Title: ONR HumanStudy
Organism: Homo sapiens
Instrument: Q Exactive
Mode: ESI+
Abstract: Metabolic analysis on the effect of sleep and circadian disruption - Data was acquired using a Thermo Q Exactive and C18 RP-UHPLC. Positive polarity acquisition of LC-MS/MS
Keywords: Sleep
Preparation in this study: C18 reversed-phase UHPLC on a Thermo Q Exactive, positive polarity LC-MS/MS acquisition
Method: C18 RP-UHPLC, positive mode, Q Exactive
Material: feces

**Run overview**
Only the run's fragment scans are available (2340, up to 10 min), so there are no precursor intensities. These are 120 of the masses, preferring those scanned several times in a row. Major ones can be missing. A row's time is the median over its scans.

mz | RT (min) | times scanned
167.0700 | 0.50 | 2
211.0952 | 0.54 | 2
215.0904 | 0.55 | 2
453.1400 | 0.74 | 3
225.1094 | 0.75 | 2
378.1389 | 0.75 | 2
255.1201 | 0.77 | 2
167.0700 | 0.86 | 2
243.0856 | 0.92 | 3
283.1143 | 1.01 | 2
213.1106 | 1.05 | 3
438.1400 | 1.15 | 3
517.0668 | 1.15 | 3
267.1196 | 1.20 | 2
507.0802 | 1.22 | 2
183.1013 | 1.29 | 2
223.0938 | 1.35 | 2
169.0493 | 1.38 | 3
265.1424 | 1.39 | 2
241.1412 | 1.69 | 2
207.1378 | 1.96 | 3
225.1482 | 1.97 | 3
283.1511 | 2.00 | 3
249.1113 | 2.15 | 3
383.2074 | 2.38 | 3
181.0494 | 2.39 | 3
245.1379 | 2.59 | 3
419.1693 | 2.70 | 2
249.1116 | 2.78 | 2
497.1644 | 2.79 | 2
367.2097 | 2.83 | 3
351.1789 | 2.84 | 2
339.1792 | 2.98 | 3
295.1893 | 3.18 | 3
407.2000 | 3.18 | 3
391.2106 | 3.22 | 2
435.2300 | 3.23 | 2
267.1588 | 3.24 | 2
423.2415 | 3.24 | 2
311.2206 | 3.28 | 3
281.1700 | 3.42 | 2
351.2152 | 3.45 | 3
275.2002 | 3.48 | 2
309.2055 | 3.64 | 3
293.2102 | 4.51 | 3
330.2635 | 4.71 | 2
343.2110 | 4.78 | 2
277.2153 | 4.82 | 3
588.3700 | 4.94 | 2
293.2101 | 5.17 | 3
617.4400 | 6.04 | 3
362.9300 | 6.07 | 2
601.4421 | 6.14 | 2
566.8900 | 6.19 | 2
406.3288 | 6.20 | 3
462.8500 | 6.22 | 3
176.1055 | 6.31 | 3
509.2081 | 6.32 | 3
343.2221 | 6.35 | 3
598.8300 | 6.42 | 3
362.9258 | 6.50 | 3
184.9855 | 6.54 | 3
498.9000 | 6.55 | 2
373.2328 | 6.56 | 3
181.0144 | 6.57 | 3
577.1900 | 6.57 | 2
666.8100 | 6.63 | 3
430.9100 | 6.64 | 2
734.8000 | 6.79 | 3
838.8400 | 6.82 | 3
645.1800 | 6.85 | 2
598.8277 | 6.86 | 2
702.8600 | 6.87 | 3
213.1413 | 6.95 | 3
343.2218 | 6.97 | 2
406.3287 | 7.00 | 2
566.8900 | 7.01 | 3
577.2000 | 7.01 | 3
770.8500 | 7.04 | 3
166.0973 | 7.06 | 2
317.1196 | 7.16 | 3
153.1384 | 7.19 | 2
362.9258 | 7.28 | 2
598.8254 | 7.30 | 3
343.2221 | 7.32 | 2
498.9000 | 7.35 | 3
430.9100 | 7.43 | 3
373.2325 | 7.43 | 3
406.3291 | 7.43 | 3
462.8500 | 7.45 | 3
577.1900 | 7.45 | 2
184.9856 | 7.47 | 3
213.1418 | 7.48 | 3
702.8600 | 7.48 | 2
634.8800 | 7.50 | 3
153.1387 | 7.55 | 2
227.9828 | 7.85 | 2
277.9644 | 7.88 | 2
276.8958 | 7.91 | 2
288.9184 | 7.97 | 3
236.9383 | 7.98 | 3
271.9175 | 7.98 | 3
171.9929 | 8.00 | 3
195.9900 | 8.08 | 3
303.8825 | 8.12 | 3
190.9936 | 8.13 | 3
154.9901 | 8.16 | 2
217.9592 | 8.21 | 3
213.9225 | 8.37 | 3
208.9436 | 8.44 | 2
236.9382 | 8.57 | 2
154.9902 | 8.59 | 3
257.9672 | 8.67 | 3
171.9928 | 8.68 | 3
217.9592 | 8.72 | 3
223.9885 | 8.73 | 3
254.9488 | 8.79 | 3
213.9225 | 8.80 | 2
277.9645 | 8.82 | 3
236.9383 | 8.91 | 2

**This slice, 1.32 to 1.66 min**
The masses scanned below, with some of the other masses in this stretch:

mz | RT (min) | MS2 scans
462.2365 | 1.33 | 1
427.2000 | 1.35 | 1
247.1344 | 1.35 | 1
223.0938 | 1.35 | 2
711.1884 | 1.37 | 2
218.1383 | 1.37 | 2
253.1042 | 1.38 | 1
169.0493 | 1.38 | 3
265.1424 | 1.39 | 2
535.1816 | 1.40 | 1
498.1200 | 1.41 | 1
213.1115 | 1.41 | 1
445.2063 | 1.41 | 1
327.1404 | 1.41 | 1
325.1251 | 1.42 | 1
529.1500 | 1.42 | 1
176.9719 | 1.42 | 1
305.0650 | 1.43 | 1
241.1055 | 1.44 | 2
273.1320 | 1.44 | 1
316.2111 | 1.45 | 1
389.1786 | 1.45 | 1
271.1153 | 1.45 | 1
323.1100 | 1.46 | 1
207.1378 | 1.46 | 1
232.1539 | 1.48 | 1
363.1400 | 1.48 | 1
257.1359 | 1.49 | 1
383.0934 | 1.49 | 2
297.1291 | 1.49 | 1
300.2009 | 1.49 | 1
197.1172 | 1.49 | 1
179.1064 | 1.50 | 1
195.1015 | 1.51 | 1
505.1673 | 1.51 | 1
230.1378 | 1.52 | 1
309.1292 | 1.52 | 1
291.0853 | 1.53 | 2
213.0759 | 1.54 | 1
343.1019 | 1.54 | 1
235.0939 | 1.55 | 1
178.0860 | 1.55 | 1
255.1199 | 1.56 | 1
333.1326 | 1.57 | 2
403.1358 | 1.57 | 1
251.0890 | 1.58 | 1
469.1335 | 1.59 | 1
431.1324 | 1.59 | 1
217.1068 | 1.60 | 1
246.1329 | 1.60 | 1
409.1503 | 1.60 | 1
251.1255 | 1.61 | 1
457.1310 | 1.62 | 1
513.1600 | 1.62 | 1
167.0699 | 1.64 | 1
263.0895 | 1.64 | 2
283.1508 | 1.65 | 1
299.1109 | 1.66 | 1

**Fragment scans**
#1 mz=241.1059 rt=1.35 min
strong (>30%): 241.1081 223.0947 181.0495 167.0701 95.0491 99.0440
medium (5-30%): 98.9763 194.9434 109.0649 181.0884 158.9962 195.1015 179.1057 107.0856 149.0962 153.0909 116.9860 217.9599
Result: C12H17O5+; most likely C12H16O5 as [M+H]+. No structure assigned. Confidence 0.85.
Annotated peaks:
95.0491 = C6H7O+
99.0440 = C5H7O2+
107.0856 = C8H11+
109.0649 = C7H9O+
153.0909 = C9H13O2+ loss of C3H4O3
167.0701 = C9H11O3+ loss of C3H6O2
179.1057 = C11H15O2+ loss of CH2O3
181.0495 = C9H9O4+ loss of C3H8O
195.1015 = C11H15O3+ loss of CH2O2
223.0947 = C12H15O4+ loss of H2O
241.1081 = C12H17O5+ precursor

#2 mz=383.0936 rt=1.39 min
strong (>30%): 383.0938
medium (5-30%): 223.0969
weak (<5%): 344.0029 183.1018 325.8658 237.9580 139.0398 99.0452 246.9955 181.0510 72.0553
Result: C15H20NaO10+; most likely C15H20O10 as [M+Na]+. No structure assigned. Another ion of the same compound would help confirm this. Confidence 0.87.
Annotated peaks:
99.0452 = C5H7O2+
139.0398 = C7H7O3+
181.0510 = C9H9O4+
183.1018 = C10H15O3+
223.0969 = C12H15O4+
383.0938 = C15H20NaO10+ precursor

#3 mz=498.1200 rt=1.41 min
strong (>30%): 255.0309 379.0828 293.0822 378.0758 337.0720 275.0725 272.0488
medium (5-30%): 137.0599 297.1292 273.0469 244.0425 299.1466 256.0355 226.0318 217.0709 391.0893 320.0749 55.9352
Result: Tentative formulas, best first: C25H24NO8S+ 0.21. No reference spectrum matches.

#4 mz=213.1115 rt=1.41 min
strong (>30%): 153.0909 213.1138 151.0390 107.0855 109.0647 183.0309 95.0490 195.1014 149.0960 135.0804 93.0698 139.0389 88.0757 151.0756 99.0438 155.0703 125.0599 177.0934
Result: The ion is C11H17O4+. Confidence 0.98.
Annotated peaks:
93.0698 = C7H9+
95.0490 = C6H7O+
99.0438 = C5H7O2+
107.0855 = C8H11+
109.0647 = C7H9O+
125.0599 = C7H9O2+ loss of C4H8O2
139.0389 = C7H7O3+ loss of C4H10O
151.0390 = C8H7O3+
151.0756 = C9H11O2+ loss of C2H6O2
153.0909 = C9H13O2+ loss of C2H4O2
155.0703 = C8H11O3+ loss of C3H6O
195.1014 = C11H15O3+ loss of H2O
213.1138 = C11H17O4+ precursor

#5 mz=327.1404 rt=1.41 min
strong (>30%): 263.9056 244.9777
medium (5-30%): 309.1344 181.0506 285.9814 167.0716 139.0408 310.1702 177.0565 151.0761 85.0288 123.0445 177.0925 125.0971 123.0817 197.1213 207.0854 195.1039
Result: Fragments with one fitting formula: 85.0288 C4H5O2+. No confident formula. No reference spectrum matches.

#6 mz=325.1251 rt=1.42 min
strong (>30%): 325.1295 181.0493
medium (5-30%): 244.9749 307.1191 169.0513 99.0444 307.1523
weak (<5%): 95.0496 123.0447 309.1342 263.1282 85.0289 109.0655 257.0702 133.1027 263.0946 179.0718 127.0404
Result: Fragments with one fitting formula: 85.0289 C4H5O2+. No confident formula. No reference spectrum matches.

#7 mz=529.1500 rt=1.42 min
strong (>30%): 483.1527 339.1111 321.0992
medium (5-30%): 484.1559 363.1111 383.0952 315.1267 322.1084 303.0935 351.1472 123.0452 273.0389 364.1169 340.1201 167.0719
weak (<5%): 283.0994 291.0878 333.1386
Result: Tentative composition C21H30NaO14+. Another ion of the same compound would help confirm this.

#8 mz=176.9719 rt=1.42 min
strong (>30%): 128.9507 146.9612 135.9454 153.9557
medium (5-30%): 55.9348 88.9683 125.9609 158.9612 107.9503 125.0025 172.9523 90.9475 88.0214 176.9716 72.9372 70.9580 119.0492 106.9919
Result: Likely inorganic or metal-containing ion. Confidence 0.80.

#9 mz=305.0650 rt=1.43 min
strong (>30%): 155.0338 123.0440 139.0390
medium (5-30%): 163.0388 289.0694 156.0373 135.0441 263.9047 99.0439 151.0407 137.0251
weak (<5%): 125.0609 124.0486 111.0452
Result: Tentative composition C15H13O7+. This scan alone may not settle the call. Confidence 0.86.
Annotated peaks:
99.0439 = C5H7O2+
111.0452 = C6H7O2+
123.0440 = C7H7O2+
125.0609 = C7H9O2+
135.0441 = C8H7O2+
139.0390 = C7H7O3+
155.0338 = C7H7O4+
163.0388 = C9H7O3+

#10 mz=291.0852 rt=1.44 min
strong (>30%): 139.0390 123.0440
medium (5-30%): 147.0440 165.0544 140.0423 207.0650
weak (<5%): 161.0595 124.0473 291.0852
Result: [M+H]+, C15H14O6, Oc1cc(O)c2c(c1)OC(c1ccc(O)c(O)c1)C(O)C2, epicatechin [level 2] The spectrum does not separate it from 3`,4,4`,5,7-Pentahydroxyflavan (Oc1cc(O)c2c(c1)OC(c1ccc(O)c(O)c1)CC2O). Belongs to Phenylpropanoids and polyketides / Flavonoids.
Annotated peaks:
123.0440 = C7H7O2+
139.0390 = C7H7O3+
147.0440 = C9H7O2+
161.0595 = C10H9O2+
165.0544 = C9H9O3+
207.0650 = C11H11O4+ loss of C4H4O2
291.0852 = C15H15O6+ precursor

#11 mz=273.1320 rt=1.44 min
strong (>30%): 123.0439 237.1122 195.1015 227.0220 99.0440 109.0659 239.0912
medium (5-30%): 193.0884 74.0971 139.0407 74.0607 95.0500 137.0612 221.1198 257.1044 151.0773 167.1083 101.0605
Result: Mass differences fit 2 H2O to 237.1122. Fragments with one fitting formula: 109.0659 C7H9O+, 101.0605 C5H9O2+, 95.0500 C6H7O+, 74.0971 C4H12N+, 74.0607 C3H8NO+. No confident formula. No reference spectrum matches.

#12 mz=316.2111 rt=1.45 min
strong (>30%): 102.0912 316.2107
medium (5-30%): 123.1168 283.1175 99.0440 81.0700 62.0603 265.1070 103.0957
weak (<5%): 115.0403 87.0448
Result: C16H30NO5+; most likely C16H29NO5 as [M+H]+. No structure assigned. Confidence 0.88.
Possible structures for C16H29NO5 [M+H]+ (probability):
COC(=O)CCC(=O)OCCN1C(C)(C)CC(O)CC1(C)C (0.11)
CC1(C)CC(OC(=O)CCCC(=O)O)CC(C)(C)N1CCO (in silico) (0.03)
COC(=O)CCC(=O)OC1CC(C)(C)N(CCO)C(C)(C)C1 (in silico) (0.03)
not listed (0.83)
Annotated peaks:
62.0603 = C2H8NO+
81.0700 = C6H9+
87.0448 = C4H7O2+
99.0440 = C5H7O2+
102.0912 = C5H12NO+
115.0403 = C5H7O3+
123.1168 = C9H15+
316.2107 = C16H30NO5+ precursor

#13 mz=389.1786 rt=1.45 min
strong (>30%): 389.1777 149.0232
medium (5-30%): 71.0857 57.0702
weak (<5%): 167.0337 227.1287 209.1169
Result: Fragments with one fitting formula: 71.0857 C5H11+, 57.0702 C4H9+. No confident formula. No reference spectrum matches.

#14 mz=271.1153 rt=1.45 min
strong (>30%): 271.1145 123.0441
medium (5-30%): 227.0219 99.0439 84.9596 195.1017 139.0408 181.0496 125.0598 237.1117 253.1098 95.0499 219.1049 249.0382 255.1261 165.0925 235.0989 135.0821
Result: Fragments with one fitting formula: 95.0499 C6H7O+. No confident formula. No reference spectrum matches.

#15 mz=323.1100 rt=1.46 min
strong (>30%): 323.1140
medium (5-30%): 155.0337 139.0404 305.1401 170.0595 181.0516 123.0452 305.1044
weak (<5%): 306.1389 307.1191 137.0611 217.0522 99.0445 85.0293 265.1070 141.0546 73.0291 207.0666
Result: Fragments with one fitting formula: 85.0293 C4H5O2+, 73.0291 C3H5O2+. No confident formula. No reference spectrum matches.

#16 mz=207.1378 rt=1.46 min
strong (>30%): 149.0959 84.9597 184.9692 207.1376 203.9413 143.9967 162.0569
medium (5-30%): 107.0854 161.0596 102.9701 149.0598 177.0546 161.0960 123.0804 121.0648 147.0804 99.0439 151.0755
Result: C13H19O2+; most likely C13H18O2 as [M+H]+. No structure assigned.

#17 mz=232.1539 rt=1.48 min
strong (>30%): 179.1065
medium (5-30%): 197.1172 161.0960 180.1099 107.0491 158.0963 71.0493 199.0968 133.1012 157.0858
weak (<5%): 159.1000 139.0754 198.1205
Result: C11H22NO4+; most likely C11H18O4 as [M+NH4]+. No structure assigned. Confidence 0.97.
Annotated peaks:
71.0493 = C4H7O+
107.0491 = C7H7O+
133.1012 = C10H13+
139.0754 = C8H11O2+
157.0858 = C8H13O3+ loss of C3H9NO
161.0960 = C11H13O+
179.1065 = C11H15O2+ loss of 2 H2O + NH3
197.1172 = C11H17O3+ loss of H2O + NH3

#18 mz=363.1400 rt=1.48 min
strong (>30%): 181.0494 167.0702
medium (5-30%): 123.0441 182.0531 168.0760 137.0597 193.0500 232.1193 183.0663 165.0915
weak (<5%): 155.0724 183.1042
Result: Tentative composition C19H23O7+. Confidence 0.69.
Annotated peaks:
123.0441 = C7H7O2+
137.0597 = C8H9O2+
165.0915 = C10H13O2+
167.0702 = C9H11O3+
181.0494 = C9H9O4+
183.0663 = C9H11O4+
193.0500 = C10H9O4+

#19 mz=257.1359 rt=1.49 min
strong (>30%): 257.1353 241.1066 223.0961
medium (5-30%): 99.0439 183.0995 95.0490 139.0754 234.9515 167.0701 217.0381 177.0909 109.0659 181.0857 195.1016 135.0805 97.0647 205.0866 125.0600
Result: Tentative formulas, best first: C13H21O5+ 0.34. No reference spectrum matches.

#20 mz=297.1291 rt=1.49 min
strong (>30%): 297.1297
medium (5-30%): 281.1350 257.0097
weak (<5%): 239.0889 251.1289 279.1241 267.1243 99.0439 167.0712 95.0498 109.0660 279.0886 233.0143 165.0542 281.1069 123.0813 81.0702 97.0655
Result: Probably not a sample metabolite as such: calcium adduct ion, CaC13H25N2OS+. Confidence 0.51.

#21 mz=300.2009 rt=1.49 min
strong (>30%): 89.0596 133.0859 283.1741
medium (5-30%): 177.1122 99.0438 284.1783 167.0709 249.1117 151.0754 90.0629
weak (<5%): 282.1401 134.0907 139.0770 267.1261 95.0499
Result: [M+NH4]+ of C12H26O7: Hexaethylene glycol, OCCOCCOCCOCCOCCOCCO. Confidence 0.90. Likely class: Organooxygen compounds.
Possible structures for C12H26O7 [M+NH4]+ (probability):
Hexaethylene glycol, OCCOCCOCCOCCOCCOCCO (0.90)
not listed (0.10)
Annotated peaks:
89.0596 = C4H9O2+ from *CCOCCO
95.0499 = C6H7O+
99.0438 = C5H7O2+
133.0859 = C6H13O3+ from *CCOCCOCCO
151.0754 = C9H11O2+
283.1741 = C12H27O7+ loss of NH3

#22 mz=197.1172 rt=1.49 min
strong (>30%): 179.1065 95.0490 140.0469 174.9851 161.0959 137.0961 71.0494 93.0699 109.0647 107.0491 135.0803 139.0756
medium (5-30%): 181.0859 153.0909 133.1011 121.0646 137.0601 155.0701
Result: Elutes with scan 17, and the two masses fit one molecule, C11H18O4, as [M+NH4]+ there and [M+H-H2O]+ here. That would make the ion C11H17O3+.
Annotated peaks:
71.0494 = C4H7O+
93.0699 = C7H9+
95.0490 = C6H7O+
107.0491 = C7H7O+ loss of C4H10O2
109.0647 = C7H9O+ loss of C4H8O2
121.0646 = C8H9O+ loss of C3H8O2
133.1011 = C10H13+ loss of CH2O2 + H2O
137.0601 = C8H9O2+ loss of C3H8O
137.0961 = C9H13O+ loss of C2H4O2
139.0756 = C8H11O2+ loss of C3H6O
153.0909 = C9H13O2+ loss of C2H4O
155.0701 = C8H11O3+ loss of C3H6
161.0959 = C11H13O+ loss of 2 H2O
179.1065 = C11H15O2+ loss of H2O
181.0859 = C10H13O3+ loss of CH4

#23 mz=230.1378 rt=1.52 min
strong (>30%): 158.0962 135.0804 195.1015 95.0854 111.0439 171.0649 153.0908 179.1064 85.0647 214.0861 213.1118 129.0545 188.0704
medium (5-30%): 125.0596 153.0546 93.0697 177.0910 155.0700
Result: The ion is C11H20NO4+. Confidence 1.00.
Annotated peaks:
85.0647 = C5H9O+
93.0697 = C7H9+
95.0854 = C7H11+
111.0439 = C6H7O2+
125.0596 = C7H9O2+
129.0545 = C6H9O3+
153.0546 = C8H9O3+
153.0908 = C9H13O2+ loss of C2H7NO2
155.0700 = C8H11O3+ loss of C3H9NO
158.0962 = C11H12N+
171.0649 = C8H11O4+ loss of C3H9N
177.0910 = C11H13O2+ loss of 2 H2O + NH3
195.1015 = C11H15O3+ loss of H2O + NH3
213.1118 = C11H17O4+ loss of NH3

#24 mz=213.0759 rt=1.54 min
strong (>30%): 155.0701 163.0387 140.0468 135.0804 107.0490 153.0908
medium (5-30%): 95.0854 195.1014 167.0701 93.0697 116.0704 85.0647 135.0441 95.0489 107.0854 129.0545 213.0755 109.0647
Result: [M+H]+ of C10H12O5; best candidate, uncertain: Danielone, COc1cc(C(=O)CO)cc(OC)c1O. Confidence 0.64.
Possible structures for C10H12O5 [M+H]+ (probability):
Danielone, COc1cc(C(=O)CO)cc(OC)c1O (0.64)
not listed (0.36)
Annotated peaks:
85.0647 = C5H9O+
93.0697 = C7H9+
95.0489 = C6H7O+
95.0854 = C7H11+
107.0490 = C7H7O+
107.0854 = C8H11+
109.0647 = C7H9O+
129.0545 = C6H9O3+ loss of C4H4O2
135.0441 = C8H7O2+ loss of C2H6O3
155.0701 = C8H11O3+ loss of C2H2O2
163.0387 = C9H7O3+
167.0701 = C9H11O3+ loss of CH2O2
213.0755 = C10H13O5+ precursor

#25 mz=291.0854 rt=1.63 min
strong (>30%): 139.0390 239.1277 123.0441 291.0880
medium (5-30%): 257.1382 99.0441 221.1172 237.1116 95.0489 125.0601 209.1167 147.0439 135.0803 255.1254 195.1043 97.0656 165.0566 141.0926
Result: Tentative composition C15H15O6+. Confidence 0.86.
Possible structures for C15H14O6 [M+H]+ (probability):
epicatechin, Oc1cc(O)c2c(c1)OC(c1ccc(O)c(O)c1)C(O)C2 (0.26)
Robinetinidol, Oc1ccc2c(c1)OC(c1cc(O)c(O)c(O)c1)C(O)C2 (0.07)
3-(4-hydroxyphenyl)-2,4-dihydrochromene-2,3,5,7-tetrol, Oc1ccc(C2(O)Cc3c(O)cc(O)cc3OC2O)cc1 (0.04)
not listed (0.63)
Annotated peaks:
95.0489 = C6H7O+
97.0656 = C6H9O+
99.0441 = C5H7O2+
123.0441 = C7H7O2+
125.0601 = C7H9O2+
139.0390 = C7H7O3+
147.0439 = C9H7O2+
291.0880 = C15H15O6+ precursor

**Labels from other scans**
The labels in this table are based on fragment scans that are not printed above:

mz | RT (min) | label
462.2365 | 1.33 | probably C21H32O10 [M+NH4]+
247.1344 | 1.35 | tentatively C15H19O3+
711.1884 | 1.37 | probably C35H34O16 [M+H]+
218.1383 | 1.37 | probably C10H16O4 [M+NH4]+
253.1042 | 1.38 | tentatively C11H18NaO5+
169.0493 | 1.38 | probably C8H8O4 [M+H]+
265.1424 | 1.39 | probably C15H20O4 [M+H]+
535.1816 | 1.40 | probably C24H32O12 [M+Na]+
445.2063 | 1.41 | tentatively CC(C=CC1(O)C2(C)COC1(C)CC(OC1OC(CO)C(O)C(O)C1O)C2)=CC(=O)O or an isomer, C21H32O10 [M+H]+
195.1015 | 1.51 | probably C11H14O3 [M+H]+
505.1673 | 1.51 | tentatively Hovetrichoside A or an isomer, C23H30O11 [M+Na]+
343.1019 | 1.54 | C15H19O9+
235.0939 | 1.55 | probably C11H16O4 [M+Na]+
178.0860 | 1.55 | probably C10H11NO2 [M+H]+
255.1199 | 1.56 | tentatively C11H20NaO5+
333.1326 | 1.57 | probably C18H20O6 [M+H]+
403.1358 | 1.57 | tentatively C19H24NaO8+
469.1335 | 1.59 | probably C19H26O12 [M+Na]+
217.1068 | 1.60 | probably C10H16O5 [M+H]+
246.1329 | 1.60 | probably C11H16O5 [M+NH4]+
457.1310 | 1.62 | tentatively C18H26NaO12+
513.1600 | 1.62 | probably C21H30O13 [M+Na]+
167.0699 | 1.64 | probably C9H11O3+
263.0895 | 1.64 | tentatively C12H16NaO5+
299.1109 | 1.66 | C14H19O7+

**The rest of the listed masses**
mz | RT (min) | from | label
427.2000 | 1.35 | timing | probably [M+H-H2O]+ of the molecule that gives 462.2365 (C21H32O10)
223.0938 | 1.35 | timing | probably [M+Na]+ of the molecule that gives 218.1383 (C10H16O4)
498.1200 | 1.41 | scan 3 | unlabelled
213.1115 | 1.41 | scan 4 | C11H17O4+
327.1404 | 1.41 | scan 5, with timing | probably [M+2Na-H]+ of the molecule that gives 300.2009 (Hexaethylene glycol), usually a lab contaminant
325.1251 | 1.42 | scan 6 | unlabelled
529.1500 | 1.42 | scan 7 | tentatively C21H30NaO14+
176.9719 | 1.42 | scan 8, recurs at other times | probably an inorganic or metal-containing ion (perhaps background, or a peak's tail)
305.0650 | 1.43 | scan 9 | tentatively C15H13O7+
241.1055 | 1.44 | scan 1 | probably C12H16O5 [M+H]+
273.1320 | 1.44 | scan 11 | unlabelled
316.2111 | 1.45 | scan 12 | probably C16H29NO5 [M+H]+
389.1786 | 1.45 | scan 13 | unlabelled
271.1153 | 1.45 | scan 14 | unlabelled
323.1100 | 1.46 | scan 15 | unlabelled
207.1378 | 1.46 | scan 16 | probably C13H18O2 [M+H]+
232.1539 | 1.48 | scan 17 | probably C11H18O4 [M+NH4]+
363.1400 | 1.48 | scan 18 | tentatively C19H23O7+
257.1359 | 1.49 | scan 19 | unlabelled
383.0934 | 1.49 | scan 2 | probably C15H20O10 [M+Na]+
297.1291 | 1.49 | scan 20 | probably a calcium adduct ion
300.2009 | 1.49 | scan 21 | Hexaethylene glycol, C12H26O7 [M+NH4]+, usually a lab contaminant
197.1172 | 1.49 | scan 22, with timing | probably [M+H-H2O]+ of the molecule that gives 232.1539 (C11H18O4)
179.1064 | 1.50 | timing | probably [M+H-2H2O]+ of the molecule that gives 232.1539 (C11H18O4)
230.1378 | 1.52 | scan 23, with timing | probably [M+NH4]+ of the molecule that gives 235.0939 (C11H16O4)
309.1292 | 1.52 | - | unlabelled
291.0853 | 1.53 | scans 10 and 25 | putatively epicatechin or an isomer, C15H14O6 [M+H]+
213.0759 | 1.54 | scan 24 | tentatively Danielone, C10H12O5 [M+H]+
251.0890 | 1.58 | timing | probably [M+Na]+ of the molecule that gives 246.1329 (C11H16O5)
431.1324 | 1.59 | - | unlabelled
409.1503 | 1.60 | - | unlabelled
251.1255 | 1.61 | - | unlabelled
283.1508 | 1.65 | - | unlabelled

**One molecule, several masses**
- At 1.33 min, 2 masses probably come from one molecule, C21H32O10: 462.2365 [M+NH4]+ and 427.2000 [M+H-H2O]+.
- At 1.37 min, 2 masses probably come from one molecule, C10H16O4: 218.1383 [M+NH4]+ and 223.0938 [M+Na]+.
- At 1.48 min, 3 masses probably come from one molecule, C11H18O4: 232.1539 [M+NH4]+, 197.1172 [M+H-H2O]+ and 179.1064 [M+H-2H2O]+.
- At 1.49 min, 2 masses probably come from one molecule, Hexaethylene glycol (C12H26O7), usually a lab contaminant: 300.2009 [M+NH4]+ and 327.1404 [M+2Na-H]+.
- At 1.55 min, 2 masses probably come from one molecule, C11H16O4: 235.0939 [M+Na]+ and 230.1378 [M+NH4]+.
- At 1.60 min, 2 masses probably come from one molecule, C11H16O5: 246.1329 [M+NH4]+ and 251.0890 [M+Na]+.